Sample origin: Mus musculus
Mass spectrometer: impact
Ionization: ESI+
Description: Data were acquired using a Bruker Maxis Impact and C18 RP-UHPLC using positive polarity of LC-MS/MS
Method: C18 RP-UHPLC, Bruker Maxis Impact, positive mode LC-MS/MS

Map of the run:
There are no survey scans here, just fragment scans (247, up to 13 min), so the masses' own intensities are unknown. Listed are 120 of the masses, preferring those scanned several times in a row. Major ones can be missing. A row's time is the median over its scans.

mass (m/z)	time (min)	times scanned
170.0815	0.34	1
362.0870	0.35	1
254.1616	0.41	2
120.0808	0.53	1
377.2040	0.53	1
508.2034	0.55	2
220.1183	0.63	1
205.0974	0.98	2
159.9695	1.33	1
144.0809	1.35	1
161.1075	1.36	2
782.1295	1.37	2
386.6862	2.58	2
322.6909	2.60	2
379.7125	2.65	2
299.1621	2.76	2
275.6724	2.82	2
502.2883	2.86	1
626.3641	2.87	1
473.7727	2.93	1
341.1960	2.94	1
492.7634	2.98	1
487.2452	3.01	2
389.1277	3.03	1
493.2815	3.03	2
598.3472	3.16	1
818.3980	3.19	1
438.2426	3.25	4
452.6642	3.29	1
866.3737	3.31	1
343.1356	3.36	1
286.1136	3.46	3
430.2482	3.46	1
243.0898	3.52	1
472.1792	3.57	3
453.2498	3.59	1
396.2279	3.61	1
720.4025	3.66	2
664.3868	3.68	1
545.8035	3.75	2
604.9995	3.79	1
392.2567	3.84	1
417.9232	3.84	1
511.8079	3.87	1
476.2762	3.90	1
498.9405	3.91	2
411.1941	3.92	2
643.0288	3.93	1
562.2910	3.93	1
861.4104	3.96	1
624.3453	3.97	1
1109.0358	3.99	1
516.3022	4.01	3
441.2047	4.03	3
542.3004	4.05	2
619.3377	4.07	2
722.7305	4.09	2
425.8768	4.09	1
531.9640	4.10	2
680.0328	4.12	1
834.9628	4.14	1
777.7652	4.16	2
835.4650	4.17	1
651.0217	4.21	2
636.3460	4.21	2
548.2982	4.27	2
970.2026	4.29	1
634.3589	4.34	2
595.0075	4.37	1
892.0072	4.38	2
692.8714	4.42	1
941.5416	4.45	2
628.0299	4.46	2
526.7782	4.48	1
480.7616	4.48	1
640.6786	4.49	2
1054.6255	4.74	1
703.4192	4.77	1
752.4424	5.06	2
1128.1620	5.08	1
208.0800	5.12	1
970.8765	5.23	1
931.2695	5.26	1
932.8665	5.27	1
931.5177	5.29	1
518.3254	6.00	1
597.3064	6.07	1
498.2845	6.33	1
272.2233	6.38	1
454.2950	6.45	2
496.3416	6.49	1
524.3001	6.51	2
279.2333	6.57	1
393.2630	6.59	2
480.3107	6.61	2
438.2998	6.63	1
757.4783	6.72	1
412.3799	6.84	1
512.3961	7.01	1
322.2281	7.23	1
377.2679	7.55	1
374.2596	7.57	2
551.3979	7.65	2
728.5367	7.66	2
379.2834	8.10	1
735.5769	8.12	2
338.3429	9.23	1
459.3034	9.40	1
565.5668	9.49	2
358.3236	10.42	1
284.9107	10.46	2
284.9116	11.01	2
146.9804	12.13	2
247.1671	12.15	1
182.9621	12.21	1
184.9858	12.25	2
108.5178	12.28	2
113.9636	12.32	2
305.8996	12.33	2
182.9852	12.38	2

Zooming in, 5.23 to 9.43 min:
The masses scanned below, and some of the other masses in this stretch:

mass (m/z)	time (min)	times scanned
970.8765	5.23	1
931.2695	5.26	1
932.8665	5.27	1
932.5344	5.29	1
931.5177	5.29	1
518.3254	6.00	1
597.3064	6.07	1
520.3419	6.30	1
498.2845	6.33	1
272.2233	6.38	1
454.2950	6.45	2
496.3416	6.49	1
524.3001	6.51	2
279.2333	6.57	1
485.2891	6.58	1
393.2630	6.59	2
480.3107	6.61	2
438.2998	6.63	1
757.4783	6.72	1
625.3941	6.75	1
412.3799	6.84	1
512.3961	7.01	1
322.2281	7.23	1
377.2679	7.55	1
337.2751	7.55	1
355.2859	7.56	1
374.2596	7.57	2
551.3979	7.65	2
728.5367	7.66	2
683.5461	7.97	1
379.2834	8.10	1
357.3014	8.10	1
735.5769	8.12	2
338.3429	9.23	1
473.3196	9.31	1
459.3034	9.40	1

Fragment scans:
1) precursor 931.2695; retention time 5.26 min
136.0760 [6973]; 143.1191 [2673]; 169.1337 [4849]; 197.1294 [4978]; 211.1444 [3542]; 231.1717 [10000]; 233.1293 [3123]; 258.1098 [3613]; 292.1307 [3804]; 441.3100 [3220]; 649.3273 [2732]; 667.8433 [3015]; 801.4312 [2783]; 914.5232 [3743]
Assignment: Small ions: 143.1191 C7H15N2O+.

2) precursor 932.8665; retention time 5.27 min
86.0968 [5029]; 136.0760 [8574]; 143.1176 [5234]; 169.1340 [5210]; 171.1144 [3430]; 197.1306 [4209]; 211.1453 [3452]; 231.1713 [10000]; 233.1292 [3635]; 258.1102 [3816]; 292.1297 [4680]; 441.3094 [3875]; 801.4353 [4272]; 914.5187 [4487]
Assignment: Tentative composition C59H114NO6+. Much of the strong signal is not assigned to this ion.

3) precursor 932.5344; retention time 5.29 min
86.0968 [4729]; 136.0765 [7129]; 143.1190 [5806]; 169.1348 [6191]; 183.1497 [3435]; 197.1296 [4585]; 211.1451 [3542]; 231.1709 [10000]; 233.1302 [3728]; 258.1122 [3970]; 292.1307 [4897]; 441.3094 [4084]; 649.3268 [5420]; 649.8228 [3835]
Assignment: Small ions: 169.1348 C9H17N2O+, 143.1190 C7H15N2O+, 86.0968 C5H12N+. Often a marker: 86.0968 (leucine or isoleucine immonium); isomers are possible.

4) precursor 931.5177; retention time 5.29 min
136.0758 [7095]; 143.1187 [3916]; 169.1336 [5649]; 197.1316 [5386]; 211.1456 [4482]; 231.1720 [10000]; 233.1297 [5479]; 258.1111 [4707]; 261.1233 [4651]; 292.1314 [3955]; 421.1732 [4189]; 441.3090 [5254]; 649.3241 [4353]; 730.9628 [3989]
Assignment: No annotation.

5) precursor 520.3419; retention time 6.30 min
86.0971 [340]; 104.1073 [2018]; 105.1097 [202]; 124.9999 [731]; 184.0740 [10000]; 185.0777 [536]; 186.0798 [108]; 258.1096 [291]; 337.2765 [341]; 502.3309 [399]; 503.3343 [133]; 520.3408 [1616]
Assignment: lysophosphatidylcholine; LPC 18:2; C26H50NO7P; [M+H]+. The chain is known only by its carbons and double bonds.
Annotated peaks:
- 104.1073: C5H14NO+
- 124.9999: C2H6O4P+
- 184.0740: C5H15NO4P+
- 520.3408: C26H51NO7P+ (precursor)

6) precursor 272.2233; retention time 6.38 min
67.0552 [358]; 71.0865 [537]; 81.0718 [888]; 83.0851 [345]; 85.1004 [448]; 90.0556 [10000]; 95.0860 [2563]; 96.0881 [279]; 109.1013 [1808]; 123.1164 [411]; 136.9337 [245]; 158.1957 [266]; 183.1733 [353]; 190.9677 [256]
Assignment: Level 2: C15H29NO3 | [M+H]+ | CCCCCCCCCCCC(=O)NC(C)C(=O)O The isomer N-Dodecanoyl-N-methylglycine fits about as well.
Annotated peaks:
- 83.0851: C6H11+
- 85.1004: C6H13+
- 90.0556: C3H8NO2+
- 95.0860: C7H11+
- 109.1013: C8H13+
- 123.1164: C9H15+

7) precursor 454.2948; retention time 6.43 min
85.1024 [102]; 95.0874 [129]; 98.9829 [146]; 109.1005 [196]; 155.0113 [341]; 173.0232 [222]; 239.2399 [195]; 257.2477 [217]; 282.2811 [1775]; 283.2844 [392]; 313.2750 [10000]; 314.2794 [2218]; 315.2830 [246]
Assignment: Lipid: LPE 16:0 (C21H44NO7P, [M+H]+). Branching and the place of the chain on the backbone are not determined.
Annotated peaks:
- 282.2811: C18H36NO+
- 313.2750: C19H37O3+

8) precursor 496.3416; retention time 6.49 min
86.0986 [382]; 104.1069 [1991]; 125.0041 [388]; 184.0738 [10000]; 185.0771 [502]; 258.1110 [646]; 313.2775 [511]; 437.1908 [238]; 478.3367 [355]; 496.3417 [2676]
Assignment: Level 3: LPC 16:0 | C24H50NO7P | [M+H]+. Branching and the place of the chain on the backbone are not determined.
Annotated peaks:
- 104.1069: C5H14NO+
- 184.0738: C5H15NO4P+
- 258.1110: C8H21NO6P+
- 496.3417: C24H51NO7P+ (precursor)

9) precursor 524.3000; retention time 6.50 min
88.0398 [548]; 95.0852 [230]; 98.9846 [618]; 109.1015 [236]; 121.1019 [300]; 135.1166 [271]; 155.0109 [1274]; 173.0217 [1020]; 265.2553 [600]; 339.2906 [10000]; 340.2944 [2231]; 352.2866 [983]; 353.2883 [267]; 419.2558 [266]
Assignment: Level 3: C24H46NO9P | [M+H]+ | LPS 18:1 or isomer. The chain is known only by its carbons and double bonds.
Annotated peaks:
- 88.0398: C3H6NO2+
- 98.9846: H4O4P+
- 109.1015: C8H13+
- 121.1019: C9H13+
- 155.0109: C3H8O5P+
- 173.0217: C3H10O6P+
- 265.2553: C18H33O+
- 339.2906: C21H39O3+
- 352.2866: C21H38NO3+

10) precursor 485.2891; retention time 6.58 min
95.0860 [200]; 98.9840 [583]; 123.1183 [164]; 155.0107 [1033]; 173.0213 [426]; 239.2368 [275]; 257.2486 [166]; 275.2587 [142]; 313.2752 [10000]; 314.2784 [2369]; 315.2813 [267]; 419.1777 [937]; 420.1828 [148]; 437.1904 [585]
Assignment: Lipid LPG 16:0 (C22H45O9P, [M+H]+), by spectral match. Branching and the place of the chain on the backbone are not determined.
Annotated peaks:
- 155.0107: C3H8O5P+
- 173.0213: C3H10O6P+
- 239.2368: C16H31O+
- 257.2486: C16H33O2+
- 313.2752: C19H37O3+

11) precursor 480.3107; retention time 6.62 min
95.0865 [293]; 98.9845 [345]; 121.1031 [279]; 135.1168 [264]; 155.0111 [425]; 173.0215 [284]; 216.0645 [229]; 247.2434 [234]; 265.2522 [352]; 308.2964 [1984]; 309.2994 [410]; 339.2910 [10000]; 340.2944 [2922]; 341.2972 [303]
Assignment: Lipid: LPE 18:1 (C23H46NO7P, [M+H]+).
Annotated peaks:
- 155.0111: C3H8O5P+
- 308.2964: C20H38NO+
- 339.2910: C21H39O3+

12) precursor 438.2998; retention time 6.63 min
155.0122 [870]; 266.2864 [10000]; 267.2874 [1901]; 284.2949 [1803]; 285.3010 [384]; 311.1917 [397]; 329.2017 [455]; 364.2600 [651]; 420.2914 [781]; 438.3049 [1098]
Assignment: Tentative: LPE O-16:1 (C21H44NO6P, [M+H]+). Double-bond position and branching are not determined.
Annotated peaks:
- 266.2864: C18H36N+
- 284.2949: C18H38NO+
- 364.2600: C18H39NO4P+
- 420.2914: C21H43NO5P+

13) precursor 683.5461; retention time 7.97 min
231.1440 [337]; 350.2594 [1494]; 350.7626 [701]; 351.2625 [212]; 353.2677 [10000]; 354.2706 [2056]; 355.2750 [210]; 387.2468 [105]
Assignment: Composition C38H76NaO8+; not identified further. Estimated probability 0.99.

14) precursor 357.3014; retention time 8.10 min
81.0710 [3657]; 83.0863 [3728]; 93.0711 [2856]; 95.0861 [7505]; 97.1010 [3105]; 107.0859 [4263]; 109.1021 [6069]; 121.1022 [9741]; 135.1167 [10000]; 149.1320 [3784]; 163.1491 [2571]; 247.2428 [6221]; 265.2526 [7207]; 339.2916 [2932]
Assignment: MG 18:1, C21H40O4, [M+H]+ (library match). Double-bond position and branching are not determined. Compound class: monoacylglycerol.
Annotated peaks:
- 81.0710: C6H9+
- 83.0863: C6H11+
- 93.0711: C7H9+
- 95.0861: C7H11+
- 97.1010: C7H13+
- 107.0859: C8H11+
- 109.1021: C8H13+
- 121.1022: C9H13+
- 135.1167: C10H15+
- 149.1320: C11H17+
- 163.1491: C12H19+
- 247.2428: C18H31+
- 265.2526: C18H33O+
- 339.2916: C21H39O3+

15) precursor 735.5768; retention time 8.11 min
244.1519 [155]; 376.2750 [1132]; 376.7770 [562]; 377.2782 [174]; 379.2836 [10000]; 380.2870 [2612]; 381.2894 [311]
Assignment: Elutes with scan 14, and together they fit one molecule, C21H40O4, as [M+H]+ there and [2M+Na]+ here. The ion is then C42H80NaO8+.

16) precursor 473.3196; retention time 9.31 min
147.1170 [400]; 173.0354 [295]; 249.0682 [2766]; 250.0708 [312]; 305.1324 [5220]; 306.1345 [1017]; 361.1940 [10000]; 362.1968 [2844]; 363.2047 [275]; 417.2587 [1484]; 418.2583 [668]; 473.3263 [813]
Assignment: Ion C29H46O3P+, likely [M+H]+ of C29H45O3P; structure open. Estimated probability 0.94.
Annotated peaks:
- 249.0682: C13H14O3P+
- 305.1324: C17H22O3P+
- 361.1940: C21H30O3P+
- 417.2587: C25H38O3P+
Candidates for C29H45O3P [M+H]+, with the chance of each:
- 25% CC(C)(C)c1ccc(OP(C)(=O)Oc2ccc(C(C)(C)C)cc2C(C)(C)C)c(C(C)(C)C)c1
- 14% bis(2,4-ditert-butylphenyl) methyl phosphite, COP(Oc1ccc(C(C)(C)C)cc1C(C)(C)C)Oc1ccc(C(C)(C)C)cc1C(C)(C)C
- 11% Cc1cc(C(C)(C)C)c(OP(O)Oc2ccc(C(C)(C)C)cc2C(C)(C)C)c(C(C)(C)C)c1
- 50% not listed

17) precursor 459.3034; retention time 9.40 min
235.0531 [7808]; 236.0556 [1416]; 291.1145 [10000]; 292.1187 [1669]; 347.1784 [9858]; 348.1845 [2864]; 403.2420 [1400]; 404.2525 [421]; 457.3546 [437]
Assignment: Ion C28H44O3P+, likely [M+H]+ of C28H43O3P; structure open. Estimated probability 0.91. Likely class: Benzene and substituted derivatives.
Annotated peaks:
- 235.0531: C12H12O3P+
- 291.1145: C16H20O3P+
- 347.1784: C20H28O3P+
- 403.2420: C24H36O3P+
Candidates for C28H43O3P [M+H]+, with the chance of each:
- 49% bis(2,4-ditert-butylphenyl) hydrogen phosphite, CC(C)(C)c1ccc(OP(O)Oc2ccc(C(C)(C)C)cc2C(C)(C)C)c(C(C)(C)C)c1
- 3% bis(3,5-ditert-butylphenyl) hydrogen phosphite, CC(C)(C)c1cc(OP(O)Oc2cc(C(C)(C)C)cc(C(C)(C)C)c2)cc(C(C)(C)C)c1
- 3% bis(3,4-ditert-butylphenyl) hydrogen phosphite, CC(C)(C)c1ccc(OP(O)Oc2ccc(C(C)(C)C)c(C(C)(C)C)c2)cc1C(C)(C)C
- 45% not listed

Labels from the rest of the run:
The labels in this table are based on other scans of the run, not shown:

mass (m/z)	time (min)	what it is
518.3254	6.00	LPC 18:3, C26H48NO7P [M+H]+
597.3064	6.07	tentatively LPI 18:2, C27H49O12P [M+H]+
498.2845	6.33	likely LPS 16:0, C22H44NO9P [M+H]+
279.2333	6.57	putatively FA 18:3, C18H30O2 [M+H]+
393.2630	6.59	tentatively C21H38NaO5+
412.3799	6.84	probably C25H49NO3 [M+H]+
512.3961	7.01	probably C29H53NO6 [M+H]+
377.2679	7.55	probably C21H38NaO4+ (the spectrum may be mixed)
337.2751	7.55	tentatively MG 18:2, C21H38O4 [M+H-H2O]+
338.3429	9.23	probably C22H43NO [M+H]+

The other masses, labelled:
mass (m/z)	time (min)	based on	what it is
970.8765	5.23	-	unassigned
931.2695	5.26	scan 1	unassigned
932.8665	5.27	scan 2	tentatively C59H114NO6+ (the spectrum may be mixed)
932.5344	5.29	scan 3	unassigned
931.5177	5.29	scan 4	unassigned
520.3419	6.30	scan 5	LPC 18:2, C26H50NO7P [M+H]+
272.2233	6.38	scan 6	putatively CCCCCCCCCCCC(=O)NC(C)C(=O)O or an isomer, C15H29NO3 [M+H]+
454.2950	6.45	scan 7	LPE 16:0, C21H44NO7P [M+H]+
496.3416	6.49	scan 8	LPC 16:0, C24H50NO7P [M+H]+
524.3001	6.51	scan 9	tentatively LPS 18:1 or an isomer, C24H46NO9P [M+H]+
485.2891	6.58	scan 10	putatively LPG 16:0, C22H45O9P [M+H]+
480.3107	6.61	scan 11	LPE 18:1, C23H46NO7P [M+H]+
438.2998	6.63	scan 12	tentatively LPE O-16:1 or an isomer, C21H44NO6P [M+H]+
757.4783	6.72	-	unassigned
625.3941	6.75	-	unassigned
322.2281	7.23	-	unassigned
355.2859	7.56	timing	probably [M+H]+ of the molecule that gives 337.2751 (tentatively MG 18:2)
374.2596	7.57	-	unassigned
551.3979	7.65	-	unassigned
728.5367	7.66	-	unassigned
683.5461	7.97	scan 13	C38H76NaO8+
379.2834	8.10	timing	probably [M+Na]+ of the molecule that gives 357.3014 (putatively MG 18:1)
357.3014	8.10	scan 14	putatively MG 18:1, C21H40O4 [M+H]+
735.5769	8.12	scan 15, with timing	probably [2M+Na]+ of the molecule that gives 357.3014 (putatively MG 18:1)
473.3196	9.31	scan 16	probably C29H45O3P [M+H]+
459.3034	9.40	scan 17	probably C28H43O3P [M+H]+

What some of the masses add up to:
- At 7.55 min, 2 masses probably come from one molecule, tentatively MG 18:2 (C21H38O4): 337.2751 [M+H-H2O]+ and 355.2859 [M+H]+.
- At 8.10 min, 3 masses probably come from one molecule, putatively MG 18:1 (C21H40O4): 357.3014 [M+H]+, 379.2834 [M+Na]+ and 735.5769 [2M+Na]+.